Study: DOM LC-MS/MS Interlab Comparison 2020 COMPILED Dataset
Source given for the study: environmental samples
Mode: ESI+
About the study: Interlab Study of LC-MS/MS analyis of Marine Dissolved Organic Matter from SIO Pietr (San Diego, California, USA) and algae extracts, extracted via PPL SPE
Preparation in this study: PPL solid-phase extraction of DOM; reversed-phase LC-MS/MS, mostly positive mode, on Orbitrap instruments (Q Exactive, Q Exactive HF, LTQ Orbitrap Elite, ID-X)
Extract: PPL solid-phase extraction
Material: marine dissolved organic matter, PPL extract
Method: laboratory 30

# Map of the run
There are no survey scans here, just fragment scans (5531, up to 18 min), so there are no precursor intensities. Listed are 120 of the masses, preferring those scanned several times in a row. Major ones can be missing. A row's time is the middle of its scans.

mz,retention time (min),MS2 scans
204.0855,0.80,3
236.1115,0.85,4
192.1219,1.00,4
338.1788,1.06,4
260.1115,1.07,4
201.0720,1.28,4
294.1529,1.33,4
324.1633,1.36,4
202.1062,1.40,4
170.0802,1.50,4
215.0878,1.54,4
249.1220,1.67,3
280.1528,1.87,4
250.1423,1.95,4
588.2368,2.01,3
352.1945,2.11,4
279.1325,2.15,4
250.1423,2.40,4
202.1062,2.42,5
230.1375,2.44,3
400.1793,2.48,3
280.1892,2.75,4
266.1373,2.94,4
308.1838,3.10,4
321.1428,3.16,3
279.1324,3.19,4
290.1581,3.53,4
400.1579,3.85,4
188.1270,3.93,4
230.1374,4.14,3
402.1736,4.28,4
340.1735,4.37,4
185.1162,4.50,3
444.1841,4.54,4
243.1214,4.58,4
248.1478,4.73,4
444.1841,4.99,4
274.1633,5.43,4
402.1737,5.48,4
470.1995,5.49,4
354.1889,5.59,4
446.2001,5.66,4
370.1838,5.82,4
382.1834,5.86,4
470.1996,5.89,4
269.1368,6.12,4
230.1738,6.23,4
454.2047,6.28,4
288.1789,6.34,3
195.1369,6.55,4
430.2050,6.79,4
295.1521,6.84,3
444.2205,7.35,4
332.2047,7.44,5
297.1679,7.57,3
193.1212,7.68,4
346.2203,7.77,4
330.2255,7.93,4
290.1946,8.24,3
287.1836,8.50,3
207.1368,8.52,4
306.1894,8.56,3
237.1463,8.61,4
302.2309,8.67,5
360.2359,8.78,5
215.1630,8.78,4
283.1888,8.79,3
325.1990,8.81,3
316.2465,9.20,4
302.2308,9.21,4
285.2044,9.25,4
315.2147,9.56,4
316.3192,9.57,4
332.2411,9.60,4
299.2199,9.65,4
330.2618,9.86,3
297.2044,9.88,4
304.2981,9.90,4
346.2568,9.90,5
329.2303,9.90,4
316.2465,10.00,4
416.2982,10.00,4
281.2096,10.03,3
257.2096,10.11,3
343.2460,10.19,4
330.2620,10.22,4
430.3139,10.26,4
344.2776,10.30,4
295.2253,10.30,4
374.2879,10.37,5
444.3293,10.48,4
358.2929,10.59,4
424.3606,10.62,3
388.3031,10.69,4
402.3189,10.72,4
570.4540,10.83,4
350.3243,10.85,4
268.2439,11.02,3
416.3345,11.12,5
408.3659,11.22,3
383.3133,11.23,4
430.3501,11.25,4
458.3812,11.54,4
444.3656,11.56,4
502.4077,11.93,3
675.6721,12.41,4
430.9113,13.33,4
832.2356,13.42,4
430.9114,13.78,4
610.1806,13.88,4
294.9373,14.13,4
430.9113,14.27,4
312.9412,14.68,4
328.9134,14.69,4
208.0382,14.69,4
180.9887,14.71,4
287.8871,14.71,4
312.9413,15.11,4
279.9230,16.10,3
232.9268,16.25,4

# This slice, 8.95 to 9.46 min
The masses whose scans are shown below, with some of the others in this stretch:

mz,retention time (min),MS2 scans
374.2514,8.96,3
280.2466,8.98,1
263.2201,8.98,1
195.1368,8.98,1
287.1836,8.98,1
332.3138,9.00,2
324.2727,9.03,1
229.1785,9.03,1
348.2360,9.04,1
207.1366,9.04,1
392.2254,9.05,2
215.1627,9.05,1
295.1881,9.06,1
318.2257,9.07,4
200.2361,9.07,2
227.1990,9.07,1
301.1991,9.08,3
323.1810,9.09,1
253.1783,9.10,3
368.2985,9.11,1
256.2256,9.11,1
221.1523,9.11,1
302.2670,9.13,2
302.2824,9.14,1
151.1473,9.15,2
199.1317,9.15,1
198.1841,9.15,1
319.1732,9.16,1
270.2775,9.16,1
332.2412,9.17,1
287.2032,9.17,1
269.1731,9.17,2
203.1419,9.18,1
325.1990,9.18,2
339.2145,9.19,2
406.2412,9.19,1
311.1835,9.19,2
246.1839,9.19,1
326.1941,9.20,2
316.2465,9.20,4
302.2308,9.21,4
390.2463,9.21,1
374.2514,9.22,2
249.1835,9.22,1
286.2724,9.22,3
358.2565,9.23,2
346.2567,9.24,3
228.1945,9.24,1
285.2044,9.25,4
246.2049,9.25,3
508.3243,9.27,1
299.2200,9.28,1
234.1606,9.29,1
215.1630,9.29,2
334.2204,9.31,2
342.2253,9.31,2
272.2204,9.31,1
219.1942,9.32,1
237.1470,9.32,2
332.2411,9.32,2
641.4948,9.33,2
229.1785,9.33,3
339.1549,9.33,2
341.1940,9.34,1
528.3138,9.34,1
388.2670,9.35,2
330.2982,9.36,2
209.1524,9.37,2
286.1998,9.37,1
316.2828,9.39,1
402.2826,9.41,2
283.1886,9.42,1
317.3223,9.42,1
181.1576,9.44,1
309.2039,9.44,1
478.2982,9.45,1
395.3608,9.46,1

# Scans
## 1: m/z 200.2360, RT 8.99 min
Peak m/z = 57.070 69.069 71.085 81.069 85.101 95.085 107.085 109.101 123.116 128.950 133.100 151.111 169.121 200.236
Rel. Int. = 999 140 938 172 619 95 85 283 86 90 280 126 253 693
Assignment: Composition C13H30N+; not identified further.
Peaks:
  57.070 C4H9+
  69.069 C5H9+
  71.085 C5H11+
  85.101 C6H13+
  200.236 precursor

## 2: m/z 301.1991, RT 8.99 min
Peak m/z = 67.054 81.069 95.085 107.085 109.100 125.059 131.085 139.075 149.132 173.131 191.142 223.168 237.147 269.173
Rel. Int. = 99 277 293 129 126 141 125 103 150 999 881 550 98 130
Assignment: Composition C16H29O5+; not identified further.
Peaks:
  67.054 C5H7+
  81.069 C6H9+
  95.085 C7H11+
  107.085 C8H11+
  109.100 C8H13+
  125.059 C7H9O2+
  131.085 C10H11+
  139.075 C8H11O2+
  149.132 C11H17+
  173.131 C13H17+
  191.142 C13H19O+
  223.168 C14H23O2+ (C2H6O3 lost)
  237.147 C14H21O3+
  269.173 C15H25O4+ (CH4O lost)

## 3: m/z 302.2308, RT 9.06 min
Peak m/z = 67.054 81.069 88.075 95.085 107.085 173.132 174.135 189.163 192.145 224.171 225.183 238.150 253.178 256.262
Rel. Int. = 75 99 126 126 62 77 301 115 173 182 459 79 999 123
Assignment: Likely formula C16H28O4 ([M+NH4]+, ion C16H32NO4+).
Peaks:
  67.054 C5H7+
  81.069 C6H9+
  95.085 C7H11+
  107.085 C8H11+
  173.132 C13H17+
  189.163 C14H21+
  225.183 C14H25O2+ (C2H7NO2 lost)
  253.178 C15H25O3+

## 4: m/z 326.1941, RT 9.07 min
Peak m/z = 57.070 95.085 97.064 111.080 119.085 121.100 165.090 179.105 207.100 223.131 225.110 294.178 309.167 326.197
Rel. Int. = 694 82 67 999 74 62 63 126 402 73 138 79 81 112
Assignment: Ion formula probably C17H28NO5+.
Peaks:
  57.070 C4H9+
  95.085 C7H11+
  97.064 C6H9O+
  111.080 C7H11O+
  119.085 C9H11+
  121.100 C9H13+
  165.090 C10H13O2+
  179.105 C11H15O2+
  207.100 C12H15O3+
  223.131 C13H19O3+
  225.110 C12H17O4+
  309.167 C17H25O5+ (NH3 lost)
  326.197 precursor

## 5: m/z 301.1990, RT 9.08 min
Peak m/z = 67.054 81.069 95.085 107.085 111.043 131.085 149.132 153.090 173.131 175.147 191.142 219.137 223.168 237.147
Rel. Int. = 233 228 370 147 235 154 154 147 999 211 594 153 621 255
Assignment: Likely formula C16H28O5 ([M+H]+, ion C16H29O5+).
Peaks:
  67.054 C5H7+
  81.069 C6H9+
  95.085 C7H11+
  107.085 C8H11+
  111.043 C6H7O2+
  131.085 C10H11+
  149.132 C11H17+
  153.090 C9H13O2+
  173.131 C13H17+
  175.147 C13H19+
  191.142 C13H19O+
  219.137 C14H19O2+
  223.168 C14H23O2+ (C2H6O3 lost)
  237.147 C14H21O3+

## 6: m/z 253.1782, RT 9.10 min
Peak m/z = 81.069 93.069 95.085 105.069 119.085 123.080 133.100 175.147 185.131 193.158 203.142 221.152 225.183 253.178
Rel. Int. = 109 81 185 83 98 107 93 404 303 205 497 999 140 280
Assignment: Composition C15H25O3+; not identified further.
Peaks:
  81.069 C6H9+
  93.069 C7H9+
  95.085 C7H11+
  105.069 C8H9+
  119.085 C9H11+
  123.080 C8H11O+
  133.100 C10H13+
  175.147 C13H19+ (C2H6O3 lost)
  185.131 C14H17+
  193.158 C13H21O+ (C2H4O2 lost)
  203.142 C14H19O+
  221.152 C14H21O2+ (CH4O lost)
  225.183 C14H25O2+ (CO lost)
  253.178 precursor

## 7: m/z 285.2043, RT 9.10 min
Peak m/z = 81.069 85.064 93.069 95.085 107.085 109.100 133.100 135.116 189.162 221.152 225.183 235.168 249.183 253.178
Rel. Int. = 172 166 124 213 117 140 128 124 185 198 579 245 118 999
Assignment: Elutes with scan 3, and together they fit one molecule, C16H28O4, as [M+NH4]+ there and [M+H]+ here. The ion is then C16H29O4+.
Peaks:
  81.069 C6H9+
  85.064 C5H9O+
  93.069 C7H9+
  95.085 C7H11+
  107.085 C8H11+
  109.100 C8H13+
  133.100 C10H13+
  135.116 C10H15+
  189.162 C14H21+
  221.152 C14H21O2+
  225.183 C14H25O2+ (C2H4O2 lost)
  235.168 C15H23O2+
  249.183 C16H25O2+ (2 H2O lost)
  253.178 C15H25O3+ (CH4O lost)

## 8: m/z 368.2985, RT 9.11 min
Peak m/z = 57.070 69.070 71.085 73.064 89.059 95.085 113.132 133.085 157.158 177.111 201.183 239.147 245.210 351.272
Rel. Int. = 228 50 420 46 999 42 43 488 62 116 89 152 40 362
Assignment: Likely formula C18H38O6 ([M+NH4]+, ion C18H42NO6+). Likely class: Organooxygen compounds.
Chance of each structure for C18H38O6 [M+NH4]+:
  3,6,9,12,15-Pentaoxatricosan-1-ol, CCCCCCCCOCCOCCOCCOCCOCCO (0.29)
  CCC(C)CCCCOCCOCCOCCOCCOCCO (0.11)
  other (0.60)
Peaks:
  57.070 C4H9+
  69.070 C5H9+
  71.085 C5H11+
  73.064 C4H9O+
  89.059 C4H9O2+
  95.085 C7H11+
  113.132 C8H17+
  133.085 C6H13O3+
  157.158 C10H21O+
  177.111 C8H17O4+
  201.183 C12H25O2+
  239.147 C10H23O6+
  351.272 C18H39O6+ (NH3 lost)

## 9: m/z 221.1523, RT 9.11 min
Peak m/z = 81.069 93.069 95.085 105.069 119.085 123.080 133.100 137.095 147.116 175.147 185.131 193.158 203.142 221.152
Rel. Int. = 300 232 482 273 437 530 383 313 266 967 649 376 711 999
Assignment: Composition C14H21O2+; not identified further.
Peaks:
  81.069 C6H9+
  93.069 C7H9+
  95.085 C7H11+
  105.069 C8H9+
  119.085 C9H11+
  123.080 C8H11O+ (C6H10O lost)
  133.100 C10H13+ (C4H8O2 lost)
  137.095 C9H13O+ (C5H8O lost)
  147.116 C11H15+ (C3H6O2 lost)
  175.147 C13H19+ (CH2O2 lost)
  185.131 C14H17+ (2 H2O lost)
  193.158 C13H21O+ (CO lost)
  203.142 C14H19O+ (H2O lost)
  221.152 precursor

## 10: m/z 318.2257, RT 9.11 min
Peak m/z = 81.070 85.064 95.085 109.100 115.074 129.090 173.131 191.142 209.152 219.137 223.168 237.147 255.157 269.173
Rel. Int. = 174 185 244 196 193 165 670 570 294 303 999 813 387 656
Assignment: Composition C16H32NO5+; not identified further.
Peaks:
  81.070 C6H9+
  85.064 C5H9O+
  95.085 C7H11+
  109.100 C8H13+
  115.074 C6H11O2+
  129.090 C7H13O2+
  173.131 C13H17+
  191.142 C13H19O+
  209.152 C13H21O2+
  219.137 C14H19O2+
  223.168 C14H23O2+
  237.147 C14H21O3+
  255.157 C14H23O4+
  269.173 C15H25O4+

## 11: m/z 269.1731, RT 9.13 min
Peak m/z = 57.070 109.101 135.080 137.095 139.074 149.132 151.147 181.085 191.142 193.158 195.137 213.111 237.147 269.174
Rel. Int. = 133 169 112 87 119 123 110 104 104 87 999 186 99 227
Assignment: Composition C15H25O4+; not identified further.
Peaks:
  57.070 C4H9+
  109.101 C8H13+
  135.080 C9H11O+
  137.095 C9H13O+
  139.074 C8H11O2+
  149.132 C11H17+
  151.147 C11H19+
  181.085 C10H13O3+ (C5H12O lost)
  191.142 C13H19O+ (C2H6O3 lost)
  193.158 C13H21O+ (C2H4O3 lost)
  195.137 C12H19O2+ (C3H6O2 lost)
  213.111 C11H17O4+ (C4H8 lost)
  237.147 C14H21O3+ (CH4O lost)
  269.174 precursor

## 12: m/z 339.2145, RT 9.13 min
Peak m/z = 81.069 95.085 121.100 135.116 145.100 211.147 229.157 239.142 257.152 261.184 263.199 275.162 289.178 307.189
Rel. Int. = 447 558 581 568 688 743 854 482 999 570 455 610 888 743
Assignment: Composition C19H31O5+; not identified further.
Peaks:
  81.069 C6H9+
  95.085 C7H11+
  121.100 C9H13+
  135.116 C10H15+
  145.100 C11H13+
  211.147 C16H19+
  229.157 C16H21O+
  239.142 C17H19O+
  257.152 C17H21O2+
  261.184 C17H25O2+ (C2H6O3 lost)
  263.199 C17H27O2+ (C2H4O3 lost)
  275.162 C17H23O3+
  289.178 C18H25O3+
  307.189 C18H27O4+ (CH4O lost)

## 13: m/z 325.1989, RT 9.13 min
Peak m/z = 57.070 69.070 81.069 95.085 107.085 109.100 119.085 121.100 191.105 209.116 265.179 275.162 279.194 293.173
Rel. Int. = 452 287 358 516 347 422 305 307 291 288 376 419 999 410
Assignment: Composition C18H29O5+; not identified further.
Peaks:
  57.070 C4H9+
  69.070 C5H9+
  81.069 C6H9+
  95.085 C7H11+
  107.085 C8H11+
  109.100 C8H13+
  119.085 C9H11+
  121.100 C9H13+
  191.105 C12H15O2+
  209.116 C12H17O3+
  275.162 C17H23O3+
  279.194 C17H27O3+ (CH2O2 lost)
  293.173 C17H25O4+ (CH4O lost)

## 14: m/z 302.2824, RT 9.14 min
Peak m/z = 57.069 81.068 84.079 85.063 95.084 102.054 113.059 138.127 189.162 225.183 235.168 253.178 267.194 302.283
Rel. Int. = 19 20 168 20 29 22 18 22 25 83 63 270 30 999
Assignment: Low-mass fragments fit 138.127 C9H16N+, 102.054 C4H8NO2+.

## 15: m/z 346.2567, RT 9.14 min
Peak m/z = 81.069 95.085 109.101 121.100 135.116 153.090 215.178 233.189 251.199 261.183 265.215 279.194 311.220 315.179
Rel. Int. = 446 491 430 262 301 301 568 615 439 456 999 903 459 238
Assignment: Composition C18H36NO5+; not identified further.
Peaks:
  81.069 C6H9+
  95.085 C7H11+
  109.101 C8H13+
  121.100 C9H13+
  135.116 C10H15+
  153.090 C9H13O2+
  215.178 C16H23+
  233.189 C16H25O+
  251.199 C16H27O2+
  261.183 C17H25O2+
  265.215 C17H29O2+
  279.194 C17H27O3+
  311.220 C18H31O4+ (H2O + NH3 lost)

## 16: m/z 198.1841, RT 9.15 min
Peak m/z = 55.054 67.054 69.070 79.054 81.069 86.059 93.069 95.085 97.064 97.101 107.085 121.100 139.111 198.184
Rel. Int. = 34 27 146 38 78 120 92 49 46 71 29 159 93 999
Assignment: Composition C12H24NO+; not identified further.
Peaks:
  55.054 C4H7+
  67.054 C5H7+
  69.070 C5H9+
  79.054 C6H7+
  81.069 C6H9+
  86.059 C4H8NO+
  93.069 C7H9+
  95.085 C7H11+
  97.064 C6H9O+
  97.101 C7H13+
  107.085 C8H11+
  121.100 C9H13+
  139.111 C9H15O+ (C3H9N lost)
  198.184 precursor

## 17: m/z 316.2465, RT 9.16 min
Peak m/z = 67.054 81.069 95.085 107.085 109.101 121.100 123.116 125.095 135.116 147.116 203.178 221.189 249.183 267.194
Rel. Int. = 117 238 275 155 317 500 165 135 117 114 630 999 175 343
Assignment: Composition C17H34NO4+; not identified further.
Peaks:
  67.054 C5H7+
  81.069 C6H9+
  95.085 C7H11+
  107.085 C8H11+
  109.101 C8H13+
  121.100 C9H13+
  123.116 C9H15+
  125.095 C8H13O+
  135.116 C10H15+
  147.116 C11H15+
  203.178 C15H23+
  221.189 C15H25O+
  249.183 C16H25O2+
  267.194 C16H27O3+

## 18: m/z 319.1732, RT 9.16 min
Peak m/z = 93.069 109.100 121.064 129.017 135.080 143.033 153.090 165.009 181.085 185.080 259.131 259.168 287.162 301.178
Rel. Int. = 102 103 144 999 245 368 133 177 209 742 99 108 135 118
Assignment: Likely formula C15H26O7 ([M+H]+, ion C15H27O7+).
Peaks:
  93.069 C7H9+
  109.100 C8H13+
  121.064 C8H9O+
  129.017 C5H5O4+
  135.080 C9H11O+
  143.033 C6H7O4+
  153.090 C9H13O2+
  185.080 C9H13O4+

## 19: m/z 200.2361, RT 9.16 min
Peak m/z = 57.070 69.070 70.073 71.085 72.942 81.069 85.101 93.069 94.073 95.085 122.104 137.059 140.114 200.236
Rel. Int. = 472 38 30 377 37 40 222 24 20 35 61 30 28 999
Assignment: Composition C13H30N+; not identified further. Likely class: Organonitrogen compounds.
Peaks:
  57.070 C4H9+
  69.070 C5H9+
  71.085 C5H11+
  85.101 C6H13+
  200.236 precursor

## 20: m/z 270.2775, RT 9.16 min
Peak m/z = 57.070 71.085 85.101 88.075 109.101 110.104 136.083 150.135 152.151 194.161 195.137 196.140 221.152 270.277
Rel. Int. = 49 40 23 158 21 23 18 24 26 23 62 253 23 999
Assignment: Likely formula C17H35NO ([M+H]+, ion C17H36NO+).

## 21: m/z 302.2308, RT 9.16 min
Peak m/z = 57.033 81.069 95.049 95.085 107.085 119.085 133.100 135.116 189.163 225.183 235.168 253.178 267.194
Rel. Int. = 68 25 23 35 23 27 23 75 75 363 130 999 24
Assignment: Composition C16H32NO4+; not identified further.
Peaks:
  57.033 C3H5O+
  135.116 C10H15+
  189.163 C14H21+
  225.183 C14H25O2+ (C2H7NO2 lost)
  235.168 C15H23O2+
  253.178 C15H25O3+

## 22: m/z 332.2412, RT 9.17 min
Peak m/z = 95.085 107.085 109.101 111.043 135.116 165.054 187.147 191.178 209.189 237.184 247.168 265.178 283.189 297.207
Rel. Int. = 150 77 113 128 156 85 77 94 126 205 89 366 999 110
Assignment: Likely formula C17H30O5 ([M+NH4]+, ion C17H34NO5+).
Peaks:
  95.085 C7H11+
  107.085 C8H11+
  109.101 C8H13+
  111.043 C6H7O2+
  135.116 C10H15+
  165.054 C9H9O3+
  187.147 C14H19+
  191.178 C14H23+
  209.189 C14H25O+
  237.184 C15H25O2+
  247.168 C16H23O2+
  265.178 C16H25O3+
  283.189 C16H27O4+

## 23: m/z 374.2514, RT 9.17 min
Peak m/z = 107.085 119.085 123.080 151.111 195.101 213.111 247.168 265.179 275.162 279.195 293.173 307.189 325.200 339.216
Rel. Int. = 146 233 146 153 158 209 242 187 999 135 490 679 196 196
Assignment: Likely formula C19H32O6 ([M+NH4]+, ion C19H36NO6+).
Peaks:
  107.085 C8H11+
  119.085 C9H11+
  123.080 C8H11O+
  151.111 C10H15O+
  195.101 C11H15O3+
  213.111 C11H17O4+
  247.168 C16H23O2+
  265.179 C16H25O3+
  275.162 C17H23O3+
  279.195 C17H27O3+
  293.173 C17H25O4+
  307.189 C18H27O4+
  325.200 C18H29O5+

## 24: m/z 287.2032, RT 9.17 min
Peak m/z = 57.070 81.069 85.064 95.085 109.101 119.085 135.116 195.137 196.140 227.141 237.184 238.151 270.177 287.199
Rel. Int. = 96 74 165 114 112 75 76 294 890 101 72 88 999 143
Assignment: Precursor loses NH3 to 270.177, C3H9NO2 to 196.140. Low-mass fragments fit 109.101 C8H13+, 95.085 C7H11+, 85.064 C5H9O+, 81.069 C6H9+, 57.070 C4H9+.

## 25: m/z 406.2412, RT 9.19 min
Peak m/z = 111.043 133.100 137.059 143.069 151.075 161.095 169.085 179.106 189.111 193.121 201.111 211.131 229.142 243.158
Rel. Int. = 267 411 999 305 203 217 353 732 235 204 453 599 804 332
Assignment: Likely formula C19H32O8 ([M+NH4]+, ion C19H36NO8+).
Peaks:
  111.043 C6H7O2+
  133.100 C10H13+
  137.059 C8H9O2+
  143.069 C7H11O3+
  151.075 C9H11O2+
  161.095 C11H13O+
  169.085 C9H13O3+
  179.106 C11H15O2+
  189.111 C9H17O4+
  193.121 C12H17O2+
  201.111 C10H17O4+
  211.131 C12H19O3+
  229.142 C12H21O4+
  243.158 C13H23O4+

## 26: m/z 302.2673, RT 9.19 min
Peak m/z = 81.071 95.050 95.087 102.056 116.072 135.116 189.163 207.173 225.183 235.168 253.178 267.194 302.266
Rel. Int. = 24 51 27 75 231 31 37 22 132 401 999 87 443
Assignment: Composition C17H36NO3+; not identified further. This scan alone may not settle the call. Some main peaks are unassigned, so the spectrum may be mixed.

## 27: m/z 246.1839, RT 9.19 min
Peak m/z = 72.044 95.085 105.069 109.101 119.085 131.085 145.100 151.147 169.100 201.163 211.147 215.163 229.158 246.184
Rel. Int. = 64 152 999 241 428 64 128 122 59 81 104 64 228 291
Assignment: Composition C16H24NO+; not identified further.
Peaks:
  72.044 C3H6NO+
  95.085 C7H11+
  105.069 C8H9+
  109.101 C8H13+
  119.085 C9H11+
  131.085 C10H11+
  145.100 C11H13+
  151.147 C11H19+ (C5H5NO lost)
  169.100 C13H13+
  201.163 C15H21+ (CH3NO lost)
  211.147 C16H19+ (H2O + NH3 lost)
  229.158 C16H21O+ (NH3 lost)
  246.184 precursor

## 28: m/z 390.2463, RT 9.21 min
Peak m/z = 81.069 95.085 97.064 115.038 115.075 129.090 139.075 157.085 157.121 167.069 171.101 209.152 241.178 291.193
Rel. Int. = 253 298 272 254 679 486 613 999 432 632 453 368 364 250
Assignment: Likely formula C19H32O7 ([M+NH4]+, ion C19H36NO7+).
Peaks:
  81.069 C6H9+
  95.085 C7H11+
  97.064 C6H9O+
  115.038 C5H7O3+
  115.075 C6H11O2+
  129.090 C7H13O2+
  139.075 C8H11O2+
  157.085 C8H13O3+
  157.121 C9H17O2+
  167.069 C9H11O3+
  171.101 C9H15O3+
  209.152 C13H21O2+
  241.178 C14H25O3+
  291.193 C18H27O3+

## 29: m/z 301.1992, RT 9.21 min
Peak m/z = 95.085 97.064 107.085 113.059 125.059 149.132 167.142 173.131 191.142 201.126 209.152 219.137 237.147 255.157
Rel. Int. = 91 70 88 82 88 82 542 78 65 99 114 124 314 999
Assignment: Likely formula C16H28O5 ([M+H]+, ion C16H29O5+).
Peaks:
  95.085 C7H11+
  97.064 C6H9O+
  107.085 C8H11+
  113.059 C6H9O2+
  125.059 C7H9O2+
  149.132 C11H17+
  167.142 C11H19O+
  173.131 C13H17+
  191.142 C13H19O+
  201.126 C14H17O+
  209.152 C13H21O2+ (C3H8O3 lost)
  219.137 C14H19O2+
  237.147 C14H21O3+
  255.157 C14H23O4+ (C2H6O lost)

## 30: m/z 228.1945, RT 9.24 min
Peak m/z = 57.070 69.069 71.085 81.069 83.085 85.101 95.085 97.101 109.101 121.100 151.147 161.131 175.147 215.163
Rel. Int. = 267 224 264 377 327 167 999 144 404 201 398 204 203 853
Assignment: Likely formula C13H22O2 ([M+NH4]+, ion C13H26NO2+).
Peaks:
  57.070 C4H9+
  69.069 C5H9+
  71.085 C5H11+
  81.069 C6H9+
  83.085 C6H11+
  85.101 C6H13+
  95.085 C7H11+
  97.101 C7H13+
  109.101 C8H13+
  121.100 C9H13+
  151.147 C11H19+ (C2H7NO2 lost)
  161.131 C12H17+
  175.147 C13H19+ (2 H2O + NH3 lost)

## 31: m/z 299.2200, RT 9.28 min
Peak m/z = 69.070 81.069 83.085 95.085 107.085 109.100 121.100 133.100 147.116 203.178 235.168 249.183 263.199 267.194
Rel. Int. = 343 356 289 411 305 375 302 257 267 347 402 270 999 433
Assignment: Tentatively the lipid FA 16:2;O2 methyl ester (C17H30O4, [M+H]+).
Peaks:
  69.070 C5H9+
  81.069 C6H9+
  83.085 C6H11+
  95.085 C7H11+
  107.085 C8H11+
  109.100 C8H13+
  121.100 C9H13+
  133.100 C10H13+
  147.116 C11H15+
  203.178 C15H23+
  235.168 C15H23O2+
  249.183 C16H25O2+
  263.199 C17H27O2+ (2 H2O lost)
  267.194 C16H27O3+ (CH4O lost)

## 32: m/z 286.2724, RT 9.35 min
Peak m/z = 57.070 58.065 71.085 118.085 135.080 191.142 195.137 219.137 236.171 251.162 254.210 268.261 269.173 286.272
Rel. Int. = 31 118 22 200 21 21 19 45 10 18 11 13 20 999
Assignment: Composition C17H36NO2+; not identified further.
Chance of each structure for C17H36NO2 [M]+:
  2-carboxyethyl-dodecyl-dimethylazanium, CCCCCCCCCCCC[N+](C)(C)CCC(=O)O (0.36)
  other (0.64)
Peaks:
  57.070 C4H9+
  58.065 C3H8N+
  71.085 C5H11+
  118.085 C5H12NO2+
  268.261 C17H34NO+ (H2O lost)
  286.272 precursor

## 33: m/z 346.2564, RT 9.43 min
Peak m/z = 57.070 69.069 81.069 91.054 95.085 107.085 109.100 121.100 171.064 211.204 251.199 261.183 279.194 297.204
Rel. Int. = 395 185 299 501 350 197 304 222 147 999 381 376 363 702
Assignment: Likely formula C18H32O5 ([M+NH4]+, ion C18H36NO5+).
Peaks:
  57.070 C4H9+
  69.069 C5H9+
  81.069 C6H9+
  91.054 C7H7+
  95.085 C7H11+
  107.085 C8H11+
  109.100 C8H13+
  121.100 C9H13+
  171.064 C8H11O4+
  211.204 C14H27O+
  251.199 C16H27O2+
  261.183 C17H25O2+
  279.194 C17H27O3+
  297.204 C17H29O4+

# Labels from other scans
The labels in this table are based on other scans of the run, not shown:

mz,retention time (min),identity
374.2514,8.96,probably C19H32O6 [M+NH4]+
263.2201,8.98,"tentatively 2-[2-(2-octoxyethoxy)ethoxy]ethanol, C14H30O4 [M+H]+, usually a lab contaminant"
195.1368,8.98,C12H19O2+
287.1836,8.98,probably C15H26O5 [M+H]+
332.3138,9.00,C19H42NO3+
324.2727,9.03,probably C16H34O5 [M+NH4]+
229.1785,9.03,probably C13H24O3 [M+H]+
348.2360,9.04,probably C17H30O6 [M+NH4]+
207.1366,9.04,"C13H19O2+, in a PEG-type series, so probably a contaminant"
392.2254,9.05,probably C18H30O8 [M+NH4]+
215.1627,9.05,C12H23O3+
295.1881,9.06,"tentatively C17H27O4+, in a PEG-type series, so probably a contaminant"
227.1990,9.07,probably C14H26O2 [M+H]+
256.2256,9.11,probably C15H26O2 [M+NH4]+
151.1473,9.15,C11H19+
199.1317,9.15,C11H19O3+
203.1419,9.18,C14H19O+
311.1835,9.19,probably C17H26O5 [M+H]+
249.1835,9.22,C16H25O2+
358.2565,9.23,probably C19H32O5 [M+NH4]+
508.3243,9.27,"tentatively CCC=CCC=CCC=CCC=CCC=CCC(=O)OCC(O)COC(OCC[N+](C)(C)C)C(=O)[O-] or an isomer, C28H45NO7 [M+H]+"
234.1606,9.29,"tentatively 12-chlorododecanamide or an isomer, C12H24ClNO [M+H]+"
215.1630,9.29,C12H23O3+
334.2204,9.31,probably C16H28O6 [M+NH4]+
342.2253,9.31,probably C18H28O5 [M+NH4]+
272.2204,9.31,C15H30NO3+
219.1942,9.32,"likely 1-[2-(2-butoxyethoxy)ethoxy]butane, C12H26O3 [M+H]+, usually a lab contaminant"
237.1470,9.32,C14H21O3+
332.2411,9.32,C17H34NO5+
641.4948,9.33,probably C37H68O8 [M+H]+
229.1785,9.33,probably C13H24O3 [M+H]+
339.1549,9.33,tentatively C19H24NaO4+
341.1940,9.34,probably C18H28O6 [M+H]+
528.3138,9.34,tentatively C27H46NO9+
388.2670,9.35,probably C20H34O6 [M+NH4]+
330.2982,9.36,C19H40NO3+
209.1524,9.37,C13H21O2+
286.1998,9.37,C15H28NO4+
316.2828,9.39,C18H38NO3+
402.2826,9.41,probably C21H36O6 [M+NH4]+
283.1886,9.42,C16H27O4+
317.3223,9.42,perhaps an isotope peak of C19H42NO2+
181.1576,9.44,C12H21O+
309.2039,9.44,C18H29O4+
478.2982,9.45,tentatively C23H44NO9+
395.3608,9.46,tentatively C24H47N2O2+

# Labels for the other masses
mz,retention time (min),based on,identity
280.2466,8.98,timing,"probably [M+NH4]+ of the molecule that gives 263.2201 (tentatively 2-[2-(2-octoxyethoxy)ethoxy]ethanol), usually a lab contaminant"
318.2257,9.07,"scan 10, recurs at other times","C16H32NO5+ (perhaps background, or a peak's tail)"
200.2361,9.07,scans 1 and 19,C13H30N+
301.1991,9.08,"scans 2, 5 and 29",probably C16H28O5 [M+H]+
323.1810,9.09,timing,probably [M+Na]+ of the molecule that gives 301.1991 (C16H28O5)
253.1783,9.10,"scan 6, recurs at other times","C15H25O3+ (perhaps background, or a peak's tail)"
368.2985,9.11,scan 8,probably C18H38O6 [M+NH4]+
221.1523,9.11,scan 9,C14H21O2+
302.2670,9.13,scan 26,probably C17H36NO3+ (the spectrum may be mixed)
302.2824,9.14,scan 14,not assigned
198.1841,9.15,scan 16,C12H24NO+
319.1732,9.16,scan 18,probably C15H26O7 [M+H]+
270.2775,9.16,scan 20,probably C17H35NO [M+H]+
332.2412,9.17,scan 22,probably C17H30O5 [M+NH4]+
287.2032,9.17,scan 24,not assigned
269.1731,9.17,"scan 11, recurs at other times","C15H25O4+ (perhaps background, or a peak's tail)"
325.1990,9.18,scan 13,C18H29O5+
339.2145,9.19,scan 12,"C19H31O5+, in a PEG-type series, so probably a contaminant"
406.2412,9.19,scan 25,probably C19H32O8 [M+NH4]+
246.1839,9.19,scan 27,C16H24NO+
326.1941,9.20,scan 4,tentatively C17H28NO5+
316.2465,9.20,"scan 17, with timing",probably [M+NH4]+ of the molecule that gives 299.2200 (tentatively FA 16:2;O2 methyl ester)
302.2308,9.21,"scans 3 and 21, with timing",probably [M+NH4]+ of the molecule that gives 285.2044 (C16H28O4)
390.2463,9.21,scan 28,probably C19H32O7 [M+NH4]+
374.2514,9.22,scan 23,probably C19H32O6 [M+NH4]+
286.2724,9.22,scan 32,C17H36NO2+
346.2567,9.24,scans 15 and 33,probably C18H32O5 [M+NH4]+
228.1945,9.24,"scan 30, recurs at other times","probably C13H22O2 [M+NH4]+ (perhaps background, or a peak's tail)"
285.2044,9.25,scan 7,probably C16H28O4 [M+H]+
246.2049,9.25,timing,probably [M+NH4]+ of the molecule that gives 229.1785 (C13H24O3)
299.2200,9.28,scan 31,"tentatively FA 16:2;O2 methyl ester, C17H30O4 [M+H]+"

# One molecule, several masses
- At 8.98 min, 2 masses probably come from one molecule, tentatively 2-[2-(2-octoxyethoxy)ethoxy]ethanol (C14H30O4), usually a lab contaminant: 263.2201 [M+H]+ and 280.2466 [M+NH4]+.
- At 9.08 min, 2 masses probably come from one molecule, C16H28O5: 301.1991 [M+H]+ and 323.1810 [M+Na]+.
- At 9.25 min, 2 masses probably come from one molecule, C16H28O4: 285.2044 [M+H]+ and 302.2308 [M+NH4]+.
- At 9.28 min, 2 masses probably come from one molecule, tentatively FA 16:2;O2 methyl ester (C17H30O4): 299.2200 [M+H]+ and 316.2465 [M+NH4]+.
- At 9.33 min, 2 masses probably come from one molecule, C13H24O3: 229.1785 [M+H]+ and 246.2049 [M+NH4]+.